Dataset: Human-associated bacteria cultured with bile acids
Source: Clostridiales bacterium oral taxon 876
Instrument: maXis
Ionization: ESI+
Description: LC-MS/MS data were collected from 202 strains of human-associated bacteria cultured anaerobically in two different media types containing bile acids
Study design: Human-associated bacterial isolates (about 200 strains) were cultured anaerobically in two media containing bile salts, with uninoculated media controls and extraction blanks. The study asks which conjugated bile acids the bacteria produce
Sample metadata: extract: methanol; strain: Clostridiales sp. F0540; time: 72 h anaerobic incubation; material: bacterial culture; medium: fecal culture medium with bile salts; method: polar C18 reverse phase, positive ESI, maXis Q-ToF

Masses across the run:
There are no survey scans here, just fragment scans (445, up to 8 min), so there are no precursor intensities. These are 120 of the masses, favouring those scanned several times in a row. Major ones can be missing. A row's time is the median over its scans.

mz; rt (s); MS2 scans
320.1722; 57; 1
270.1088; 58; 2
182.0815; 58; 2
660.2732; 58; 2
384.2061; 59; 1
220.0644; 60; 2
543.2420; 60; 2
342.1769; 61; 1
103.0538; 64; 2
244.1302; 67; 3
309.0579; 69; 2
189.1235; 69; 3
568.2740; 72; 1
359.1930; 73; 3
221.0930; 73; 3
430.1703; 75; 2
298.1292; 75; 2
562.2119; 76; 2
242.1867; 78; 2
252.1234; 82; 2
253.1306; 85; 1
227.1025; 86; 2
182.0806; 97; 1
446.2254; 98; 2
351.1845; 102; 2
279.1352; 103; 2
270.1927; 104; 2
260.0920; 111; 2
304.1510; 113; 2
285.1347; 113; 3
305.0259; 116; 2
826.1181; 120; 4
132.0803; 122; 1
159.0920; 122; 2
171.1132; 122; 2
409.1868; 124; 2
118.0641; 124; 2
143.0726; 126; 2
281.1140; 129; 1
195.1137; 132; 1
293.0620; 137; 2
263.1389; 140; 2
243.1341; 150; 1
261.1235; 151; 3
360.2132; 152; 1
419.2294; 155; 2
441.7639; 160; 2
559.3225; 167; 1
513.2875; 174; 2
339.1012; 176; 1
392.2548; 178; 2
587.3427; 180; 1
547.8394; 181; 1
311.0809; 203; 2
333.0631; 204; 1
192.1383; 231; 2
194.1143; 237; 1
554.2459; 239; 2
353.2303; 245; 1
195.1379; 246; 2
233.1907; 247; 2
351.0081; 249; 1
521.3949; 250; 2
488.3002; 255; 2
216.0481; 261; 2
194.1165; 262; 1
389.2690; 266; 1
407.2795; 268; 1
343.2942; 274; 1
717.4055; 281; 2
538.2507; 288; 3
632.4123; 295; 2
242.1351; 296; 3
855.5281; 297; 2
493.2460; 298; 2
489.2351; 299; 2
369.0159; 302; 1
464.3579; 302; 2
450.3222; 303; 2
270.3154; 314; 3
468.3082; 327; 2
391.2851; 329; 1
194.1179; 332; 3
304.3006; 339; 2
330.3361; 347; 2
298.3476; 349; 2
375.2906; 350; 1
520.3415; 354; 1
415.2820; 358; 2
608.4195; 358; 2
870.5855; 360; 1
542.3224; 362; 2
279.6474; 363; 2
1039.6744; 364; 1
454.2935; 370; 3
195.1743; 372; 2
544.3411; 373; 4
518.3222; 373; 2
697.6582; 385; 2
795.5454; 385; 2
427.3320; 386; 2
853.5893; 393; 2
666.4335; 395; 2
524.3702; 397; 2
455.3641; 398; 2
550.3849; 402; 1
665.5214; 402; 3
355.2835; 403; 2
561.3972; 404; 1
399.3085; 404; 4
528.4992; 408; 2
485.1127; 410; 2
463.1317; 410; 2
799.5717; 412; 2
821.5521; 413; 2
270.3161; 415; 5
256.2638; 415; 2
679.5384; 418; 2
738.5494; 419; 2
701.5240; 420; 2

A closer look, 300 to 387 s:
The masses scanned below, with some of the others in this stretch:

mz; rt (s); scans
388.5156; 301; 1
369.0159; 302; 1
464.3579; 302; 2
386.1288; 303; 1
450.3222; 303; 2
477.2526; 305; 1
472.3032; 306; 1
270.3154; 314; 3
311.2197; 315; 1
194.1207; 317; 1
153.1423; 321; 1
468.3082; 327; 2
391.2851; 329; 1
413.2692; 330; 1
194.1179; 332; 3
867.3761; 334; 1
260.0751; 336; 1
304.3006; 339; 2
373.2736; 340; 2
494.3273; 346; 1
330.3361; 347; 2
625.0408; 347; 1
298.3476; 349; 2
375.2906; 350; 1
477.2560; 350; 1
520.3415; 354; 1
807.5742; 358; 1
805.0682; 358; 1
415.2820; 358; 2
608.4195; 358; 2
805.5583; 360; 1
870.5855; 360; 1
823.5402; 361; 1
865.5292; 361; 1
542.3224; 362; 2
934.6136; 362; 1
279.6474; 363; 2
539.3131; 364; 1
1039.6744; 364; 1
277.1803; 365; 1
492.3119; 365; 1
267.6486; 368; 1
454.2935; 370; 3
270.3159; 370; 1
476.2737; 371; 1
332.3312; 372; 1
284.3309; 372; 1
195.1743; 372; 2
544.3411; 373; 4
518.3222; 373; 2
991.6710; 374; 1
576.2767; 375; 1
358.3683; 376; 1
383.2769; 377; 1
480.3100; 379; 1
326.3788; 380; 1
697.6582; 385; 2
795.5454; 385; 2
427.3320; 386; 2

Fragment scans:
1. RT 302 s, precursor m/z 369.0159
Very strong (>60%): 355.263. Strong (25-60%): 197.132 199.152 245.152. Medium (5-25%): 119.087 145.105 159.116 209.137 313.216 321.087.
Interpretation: Low-mass fragments fit 159.116 C12H15+. Formula: undetermined. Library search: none.

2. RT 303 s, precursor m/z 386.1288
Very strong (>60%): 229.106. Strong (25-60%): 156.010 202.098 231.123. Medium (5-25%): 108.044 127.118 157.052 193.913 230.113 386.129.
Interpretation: Ion formula probably C18H20N5O3S+.

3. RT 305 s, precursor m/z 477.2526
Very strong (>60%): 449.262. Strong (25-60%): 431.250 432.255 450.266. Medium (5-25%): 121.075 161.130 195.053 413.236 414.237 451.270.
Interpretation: Ion formula probably C27H33N4O4+. This scan alone may not settle the call.

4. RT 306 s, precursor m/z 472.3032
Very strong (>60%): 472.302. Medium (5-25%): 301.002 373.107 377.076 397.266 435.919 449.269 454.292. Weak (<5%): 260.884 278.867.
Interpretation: Ion formula C26H43NNaO5+; adduct and structure open. This scan alone may not settle the call.

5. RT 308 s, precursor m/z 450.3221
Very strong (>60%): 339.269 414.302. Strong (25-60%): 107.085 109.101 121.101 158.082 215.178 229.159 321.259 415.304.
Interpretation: Ion formula C26H44NO5+; adduct and structure open. This scan alone may not settle the call.

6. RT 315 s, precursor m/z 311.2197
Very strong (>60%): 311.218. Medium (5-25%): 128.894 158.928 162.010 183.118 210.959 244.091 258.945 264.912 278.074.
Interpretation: Ion formula probably C16H32NaO4+. Another ion of the same compound would help confirm this.

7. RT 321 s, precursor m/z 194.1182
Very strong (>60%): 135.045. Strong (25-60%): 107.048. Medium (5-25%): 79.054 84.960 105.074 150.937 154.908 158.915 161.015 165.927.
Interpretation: Ion formula probably C11H16NO2+.

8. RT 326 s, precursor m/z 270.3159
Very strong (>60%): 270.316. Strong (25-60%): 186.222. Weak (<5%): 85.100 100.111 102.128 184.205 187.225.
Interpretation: Ion formula C18H40N+; adduct and structure open. Class: Organonitrogen compounds. This scan alone may not settle the call.
Peak formulas, by exact mass: m/z 102.128 C6H16N+ (loss of C12H24) | m/z 184.205 C12H26N+ (loss of C6H14) | m/z 186.222 C12H28N+ (loss of C6H12) | m/z 270.316 C18H40N+ precursor

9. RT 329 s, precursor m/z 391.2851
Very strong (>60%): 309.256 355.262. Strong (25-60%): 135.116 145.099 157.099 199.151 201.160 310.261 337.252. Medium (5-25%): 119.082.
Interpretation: Likely formula C24H38O4 ([M+H]+, ion C24H39O4+). Much of the strong signal is not assigned to this ion.

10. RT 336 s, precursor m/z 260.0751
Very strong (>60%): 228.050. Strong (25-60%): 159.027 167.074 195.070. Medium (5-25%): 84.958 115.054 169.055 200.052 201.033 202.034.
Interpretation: Ion formula probably C14H14NO2S+. This scan alone may not settle the call.

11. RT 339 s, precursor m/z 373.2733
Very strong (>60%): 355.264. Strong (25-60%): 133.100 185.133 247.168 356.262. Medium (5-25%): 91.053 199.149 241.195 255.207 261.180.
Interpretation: Ion formula C24H37O3+; adduct and structure open.

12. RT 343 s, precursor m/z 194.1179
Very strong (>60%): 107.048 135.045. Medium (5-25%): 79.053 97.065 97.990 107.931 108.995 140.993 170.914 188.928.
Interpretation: Ion formula C11H16NO2+; adduct and structure open. This scan alone may not settle the call. Much of the strong signal is not assigned to this ion.

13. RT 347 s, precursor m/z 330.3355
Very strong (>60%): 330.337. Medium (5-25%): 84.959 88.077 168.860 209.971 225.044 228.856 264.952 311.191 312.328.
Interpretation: Ion formula C20H44NO2+; adduct and structure open. This scan alone may not settle the call.

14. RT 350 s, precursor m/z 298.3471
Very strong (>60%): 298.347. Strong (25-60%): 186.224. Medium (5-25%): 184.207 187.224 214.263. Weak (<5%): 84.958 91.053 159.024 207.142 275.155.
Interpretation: Ion formula probably C20H44N+.

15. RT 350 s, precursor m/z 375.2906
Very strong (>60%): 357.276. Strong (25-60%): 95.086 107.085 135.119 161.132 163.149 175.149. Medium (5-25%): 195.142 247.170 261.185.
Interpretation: Ion formula C24H39O3+; adduct and structure open.

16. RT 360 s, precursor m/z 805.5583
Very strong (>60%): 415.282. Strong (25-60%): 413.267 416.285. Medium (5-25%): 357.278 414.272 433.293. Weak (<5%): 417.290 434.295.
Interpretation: Ion formula probably C48H78NaO8+. Class: Steroids and steroid derivatives.
Chance of each structure for C48H78O8 [M+Na]+: CC(CCC(=O)OC1CCC2(C)C(C1)CC(O)C1C2CC(O)C2(C)C(C(C)CCC(=O)O)CCC12)C1CCC2C3CCC4CC(O)CCC4(C)C3CC(O)C12C (0.13) | CC(CCC(=O)OC1CCC2(C)C(C1)CC(O)C1C2CC(O)C2(C)C(C(C)CCC(=O)O)CCC12)C1CCC2C3C(O)CC4CC(O)CCC4(C)C3CCC12C (0.11) | not listed (0.76)
Peak formulas, by exact mass: m/z 357.278 C24H37O2+ | m/z 413.267 C26H37O4+

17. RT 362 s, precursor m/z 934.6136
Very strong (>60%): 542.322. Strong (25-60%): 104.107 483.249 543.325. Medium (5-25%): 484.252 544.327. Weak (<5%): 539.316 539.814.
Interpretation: Ion formula probably C50H90NNaO11P+. Another ion of the same compound would help confirm this.
Peak formulas, by exact mass: m/z 104.107 C5H14NO+

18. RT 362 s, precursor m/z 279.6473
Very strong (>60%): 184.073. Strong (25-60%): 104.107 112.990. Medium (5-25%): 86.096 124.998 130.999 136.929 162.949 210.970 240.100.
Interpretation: Formula: undetermined. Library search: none.

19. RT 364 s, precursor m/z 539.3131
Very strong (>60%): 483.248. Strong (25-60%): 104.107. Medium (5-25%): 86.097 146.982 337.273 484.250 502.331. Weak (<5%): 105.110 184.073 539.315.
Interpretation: Precursor loses C4H8 to 483.248. Low-mass fragments fit 104.107 C5H14NO+, 86.097 C5H12N+. Ranked ion formulas (unconfirmed): C31H43N2O6+ 0.08. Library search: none.

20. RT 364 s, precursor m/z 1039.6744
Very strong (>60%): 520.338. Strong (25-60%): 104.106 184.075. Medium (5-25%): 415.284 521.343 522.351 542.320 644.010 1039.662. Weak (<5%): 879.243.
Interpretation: Ion formula probably C52H101N2O14P2+. Much of the strong signal is not assigned to this ion.

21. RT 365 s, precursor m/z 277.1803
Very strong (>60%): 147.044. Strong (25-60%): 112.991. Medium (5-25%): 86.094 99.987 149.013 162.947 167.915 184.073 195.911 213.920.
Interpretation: Ion formula probably C17H25O3+. Much of the strong signal is not assigned to this ion.

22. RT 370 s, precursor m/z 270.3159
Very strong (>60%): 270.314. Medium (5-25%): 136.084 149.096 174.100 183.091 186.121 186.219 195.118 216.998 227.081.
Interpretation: Ion formula probably C18H40N+.

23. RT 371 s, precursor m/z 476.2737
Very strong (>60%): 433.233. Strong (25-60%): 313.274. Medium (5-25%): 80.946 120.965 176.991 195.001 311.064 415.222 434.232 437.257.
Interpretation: A weak lead: LPE 16:0, C21H44NO7P, [M+Na]+.
Peak formulas, by exact mass: m/z 195.001 C3H9NaO6P+ | m/z 313.274 C19H37O3+ (loss of C2H7NNaO4P) | m/z 415.222 C19H37NaO6P+ (loss of C2H7NO) | m/z 433.233 C19H39NaO7P+ (loss of C2H5N)

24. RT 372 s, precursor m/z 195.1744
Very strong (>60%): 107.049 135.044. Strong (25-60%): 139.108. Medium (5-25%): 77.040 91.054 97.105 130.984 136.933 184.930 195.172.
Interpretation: Ion formula C13H23O+; adduct and structure open. This scan alone may not settle the call. Much of the strong signal is not assigned to this ion.

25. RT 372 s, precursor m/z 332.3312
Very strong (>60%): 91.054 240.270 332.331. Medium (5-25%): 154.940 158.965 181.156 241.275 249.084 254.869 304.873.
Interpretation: Ion formula C23H42N+; adduct and structure open. This scan alone may not settle the call.

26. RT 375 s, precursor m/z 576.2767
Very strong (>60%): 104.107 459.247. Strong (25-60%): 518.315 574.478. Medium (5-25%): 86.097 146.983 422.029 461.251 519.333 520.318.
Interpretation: Low-mass fragments fit 104.107 C5H14NO+, 86.097 C5H12N+. Formula: undetermined. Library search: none.

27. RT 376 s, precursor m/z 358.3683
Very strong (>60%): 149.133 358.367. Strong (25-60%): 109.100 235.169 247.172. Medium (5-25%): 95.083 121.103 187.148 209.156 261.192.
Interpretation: Ion formula probably C22H48NO2+. Much of the strong signal is not assigned to this ion.

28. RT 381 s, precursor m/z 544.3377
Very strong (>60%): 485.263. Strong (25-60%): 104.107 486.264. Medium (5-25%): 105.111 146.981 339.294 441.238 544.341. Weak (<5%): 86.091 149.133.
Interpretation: Likely formula C26H52NO7P ([M+Na]+, ion C26H52NNaO7P+). Class: Glycerophospholipids.
Peak formulas, by exact mass: m/z 104.107 C5H14NO+ | m/z 146.981 C2H5NaO4P+ | m/z 441.238 C21H39NaO6P+ (loss of C5H13NO) | m/z 485.263 C23H43NaO7P+ (loss of C3H9N) | m/z 544.341 C26H52NNaO7P+ precursor

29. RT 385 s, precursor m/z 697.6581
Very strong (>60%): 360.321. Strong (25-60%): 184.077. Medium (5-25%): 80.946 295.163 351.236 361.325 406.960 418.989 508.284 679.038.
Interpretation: Ion formula C44H86N2NaO2+; adduct and structure open. This scan alone may not settle the call.

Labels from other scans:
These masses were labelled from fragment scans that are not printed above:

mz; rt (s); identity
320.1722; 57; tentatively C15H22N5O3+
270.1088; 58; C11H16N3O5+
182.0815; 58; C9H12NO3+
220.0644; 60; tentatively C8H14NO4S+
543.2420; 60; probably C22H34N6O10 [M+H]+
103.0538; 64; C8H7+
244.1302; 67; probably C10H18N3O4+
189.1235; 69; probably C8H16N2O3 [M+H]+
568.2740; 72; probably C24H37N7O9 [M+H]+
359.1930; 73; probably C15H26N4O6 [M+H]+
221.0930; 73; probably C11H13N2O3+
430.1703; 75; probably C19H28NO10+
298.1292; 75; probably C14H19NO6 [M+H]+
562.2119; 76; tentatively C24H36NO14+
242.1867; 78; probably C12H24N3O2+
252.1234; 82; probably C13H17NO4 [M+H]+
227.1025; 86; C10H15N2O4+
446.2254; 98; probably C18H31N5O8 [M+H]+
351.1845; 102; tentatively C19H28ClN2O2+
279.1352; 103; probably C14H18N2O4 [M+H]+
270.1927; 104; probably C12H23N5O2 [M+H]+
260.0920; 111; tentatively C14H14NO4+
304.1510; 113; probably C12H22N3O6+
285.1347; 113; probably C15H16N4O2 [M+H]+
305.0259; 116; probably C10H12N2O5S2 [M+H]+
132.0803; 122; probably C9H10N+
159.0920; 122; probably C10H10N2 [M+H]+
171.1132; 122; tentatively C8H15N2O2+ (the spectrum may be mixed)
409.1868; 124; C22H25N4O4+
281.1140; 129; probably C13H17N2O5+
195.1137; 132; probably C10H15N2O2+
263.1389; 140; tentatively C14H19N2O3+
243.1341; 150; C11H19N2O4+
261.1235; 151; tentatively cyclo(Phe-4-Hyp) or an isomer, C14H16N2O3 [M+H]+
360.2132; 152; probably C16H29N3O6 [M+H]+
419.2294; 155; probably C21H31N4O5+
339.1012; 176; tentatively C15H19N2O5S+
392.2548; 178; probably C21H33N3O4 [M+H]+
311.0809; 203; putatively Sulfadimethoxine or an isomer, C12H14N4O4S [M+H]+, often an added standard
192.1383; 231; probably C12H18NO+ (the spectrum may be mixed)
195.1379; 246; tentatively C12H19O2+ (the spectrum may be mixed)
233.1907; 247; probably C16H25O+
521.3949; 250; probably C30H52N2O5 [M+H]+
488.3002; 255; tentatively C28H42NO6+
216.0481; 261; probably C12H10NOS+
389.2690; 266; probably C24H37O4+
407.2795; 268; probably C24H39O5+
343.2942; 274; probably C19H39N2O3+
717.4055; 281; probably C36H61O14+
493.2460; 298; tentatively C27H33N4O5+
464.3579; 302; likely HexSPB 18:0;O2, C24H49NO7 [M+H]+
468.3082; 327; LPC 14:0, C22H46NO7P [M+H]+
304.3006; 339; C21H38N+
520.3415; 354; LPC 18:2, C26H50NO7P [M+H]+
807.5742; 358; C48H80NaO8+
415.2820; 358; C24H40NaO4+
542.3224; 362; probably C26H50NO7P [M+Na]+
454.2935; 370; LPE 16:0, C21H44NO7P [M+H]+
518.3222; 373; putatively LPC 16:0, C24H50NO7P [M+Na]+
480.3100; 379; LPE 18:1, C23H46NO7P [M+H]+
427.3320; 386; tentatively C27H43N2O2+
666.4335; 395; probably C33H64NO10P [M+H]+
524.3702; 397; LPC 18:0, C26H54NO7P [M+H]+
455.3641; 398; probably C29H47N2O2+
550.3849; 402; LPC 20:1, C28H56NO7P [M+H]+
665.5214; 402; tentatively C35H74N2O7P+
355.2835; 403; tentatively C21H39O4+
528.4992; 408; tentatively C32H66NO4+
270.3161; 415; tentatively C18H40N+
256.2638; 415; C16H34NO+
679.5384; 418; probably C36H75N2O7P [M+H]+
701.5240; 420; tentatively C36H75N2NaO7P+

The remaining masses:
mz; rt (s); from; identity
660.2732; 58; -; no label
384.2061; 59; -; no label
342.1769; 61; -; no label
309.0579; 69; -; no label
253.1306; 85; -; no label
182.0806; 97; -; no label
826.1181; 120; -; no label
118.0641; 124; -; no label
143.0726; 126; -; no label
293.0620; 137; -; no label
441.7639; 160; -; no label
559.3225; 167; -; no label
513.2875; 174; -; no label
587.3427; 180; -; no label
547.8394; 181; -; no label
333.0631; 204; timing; probably [M+Na]+ of the molecule that gives 311.0809 (putatively Sulfadimethoxine or an isomer), often an added standard
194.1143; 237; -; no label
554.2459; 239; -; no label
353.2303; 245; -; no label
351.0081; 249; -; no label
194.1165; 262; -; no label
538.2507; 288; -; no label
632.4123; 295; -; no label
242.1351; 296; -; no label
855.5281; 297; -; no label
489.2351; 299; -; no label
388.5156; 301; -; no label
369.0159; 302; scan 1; no label
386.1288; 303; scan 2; tentatively C18H20N5O3S+
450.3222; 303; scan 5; probably C26H44NO5+
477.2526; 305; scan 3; tentatively C27H33N4O4+
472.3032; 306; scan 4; probably C26H43NNaO5+
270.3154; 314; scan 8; probably C18H40N+
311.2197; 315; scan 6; tentatively C16H32NaO4+
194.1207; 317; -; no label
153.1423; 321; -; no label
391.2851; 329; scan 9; probably C24H38O4 [M+H]+ (the spectrum may be mixed)
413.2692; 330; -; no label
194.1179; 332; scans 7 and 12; tentatively C11H16NO2+
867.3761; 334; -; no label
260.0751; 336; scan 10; tentatively C14H14NO2S+
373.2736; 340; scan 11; probably C24H37O3+
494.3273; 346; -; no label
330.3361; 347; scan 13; probably C20H44NO2+
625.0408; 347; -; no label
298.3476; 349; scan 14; tentatively C20H44N+
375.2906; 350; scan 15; probably C24H39O3+
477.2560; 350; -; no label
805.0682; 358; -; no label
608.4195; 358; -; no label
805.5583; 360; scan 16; tentatively C48H78NaO8+
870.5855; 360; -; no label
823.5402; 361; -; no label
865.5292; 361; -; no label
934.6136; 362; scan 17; tentatively C50H90NNaO11P+
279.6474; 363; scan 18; no label
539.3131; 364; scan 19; no label
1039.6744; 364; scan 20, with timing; probably [2M+H]+ of the molecule that gives 542.3224 (C26H50NO7P)
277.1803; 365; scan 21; tentatively C17H25O3+ (the spectrum may be mixed)
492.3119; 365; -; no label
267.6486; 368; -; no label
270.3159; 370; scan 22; tentatively C18H40N+
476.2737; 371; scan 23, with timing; probably [M+Na]+ of the molecule that gives 454.2935 (LPE 16:0)
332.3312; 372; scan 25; probably C23H42N+
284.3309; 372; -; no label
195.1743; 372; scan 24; probably C13H23O+ (the spectrum may be mixed)
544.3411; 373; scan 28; probably C26H52NO7P [M+Na]+
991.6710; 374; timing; probably [2M+H]+ of the molecule that gives 518.3222 (putatively LPC 16:0)
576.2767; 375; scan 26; no label
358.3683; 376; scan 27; tentatively C22H48NO2+ (the spectrum may be mixed)
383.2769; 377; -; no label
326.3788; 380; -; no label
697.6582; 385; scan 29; probably C44H86N2NaO2+
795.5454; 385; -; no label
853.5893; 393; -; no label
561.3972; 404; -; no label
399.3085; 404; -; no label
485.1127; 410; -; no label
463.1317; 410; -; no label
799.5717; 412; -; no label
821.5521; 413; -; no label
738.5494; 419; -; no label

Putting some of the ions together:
- At 203 s, 2 masses probably come from one molecule, putatively Sulfadimethoxine or an isomer (C12H14N4O4S), often an added standard: 311.0809 [M+H]+ and 333.0631 [M+Na]+.
- At 362 s, 2 masses probably come from one molecule, C26H50NO7P: 542.3224 [M+Na]+ and 1039.6744 [2M+H]+.
- At 370 s, 2 masses probably come from one molecule, LPE 16:0 (C21H44NO7P): 454.2935 [M+H]+ and 476.2737 [M+Na]+.
- At 373 s, 2 masses probably come from one molecule, putatively LPC 16:0 (C24H50NO7P): 518.3222 [M+Na]+ and 991.6710 [2M+H]+.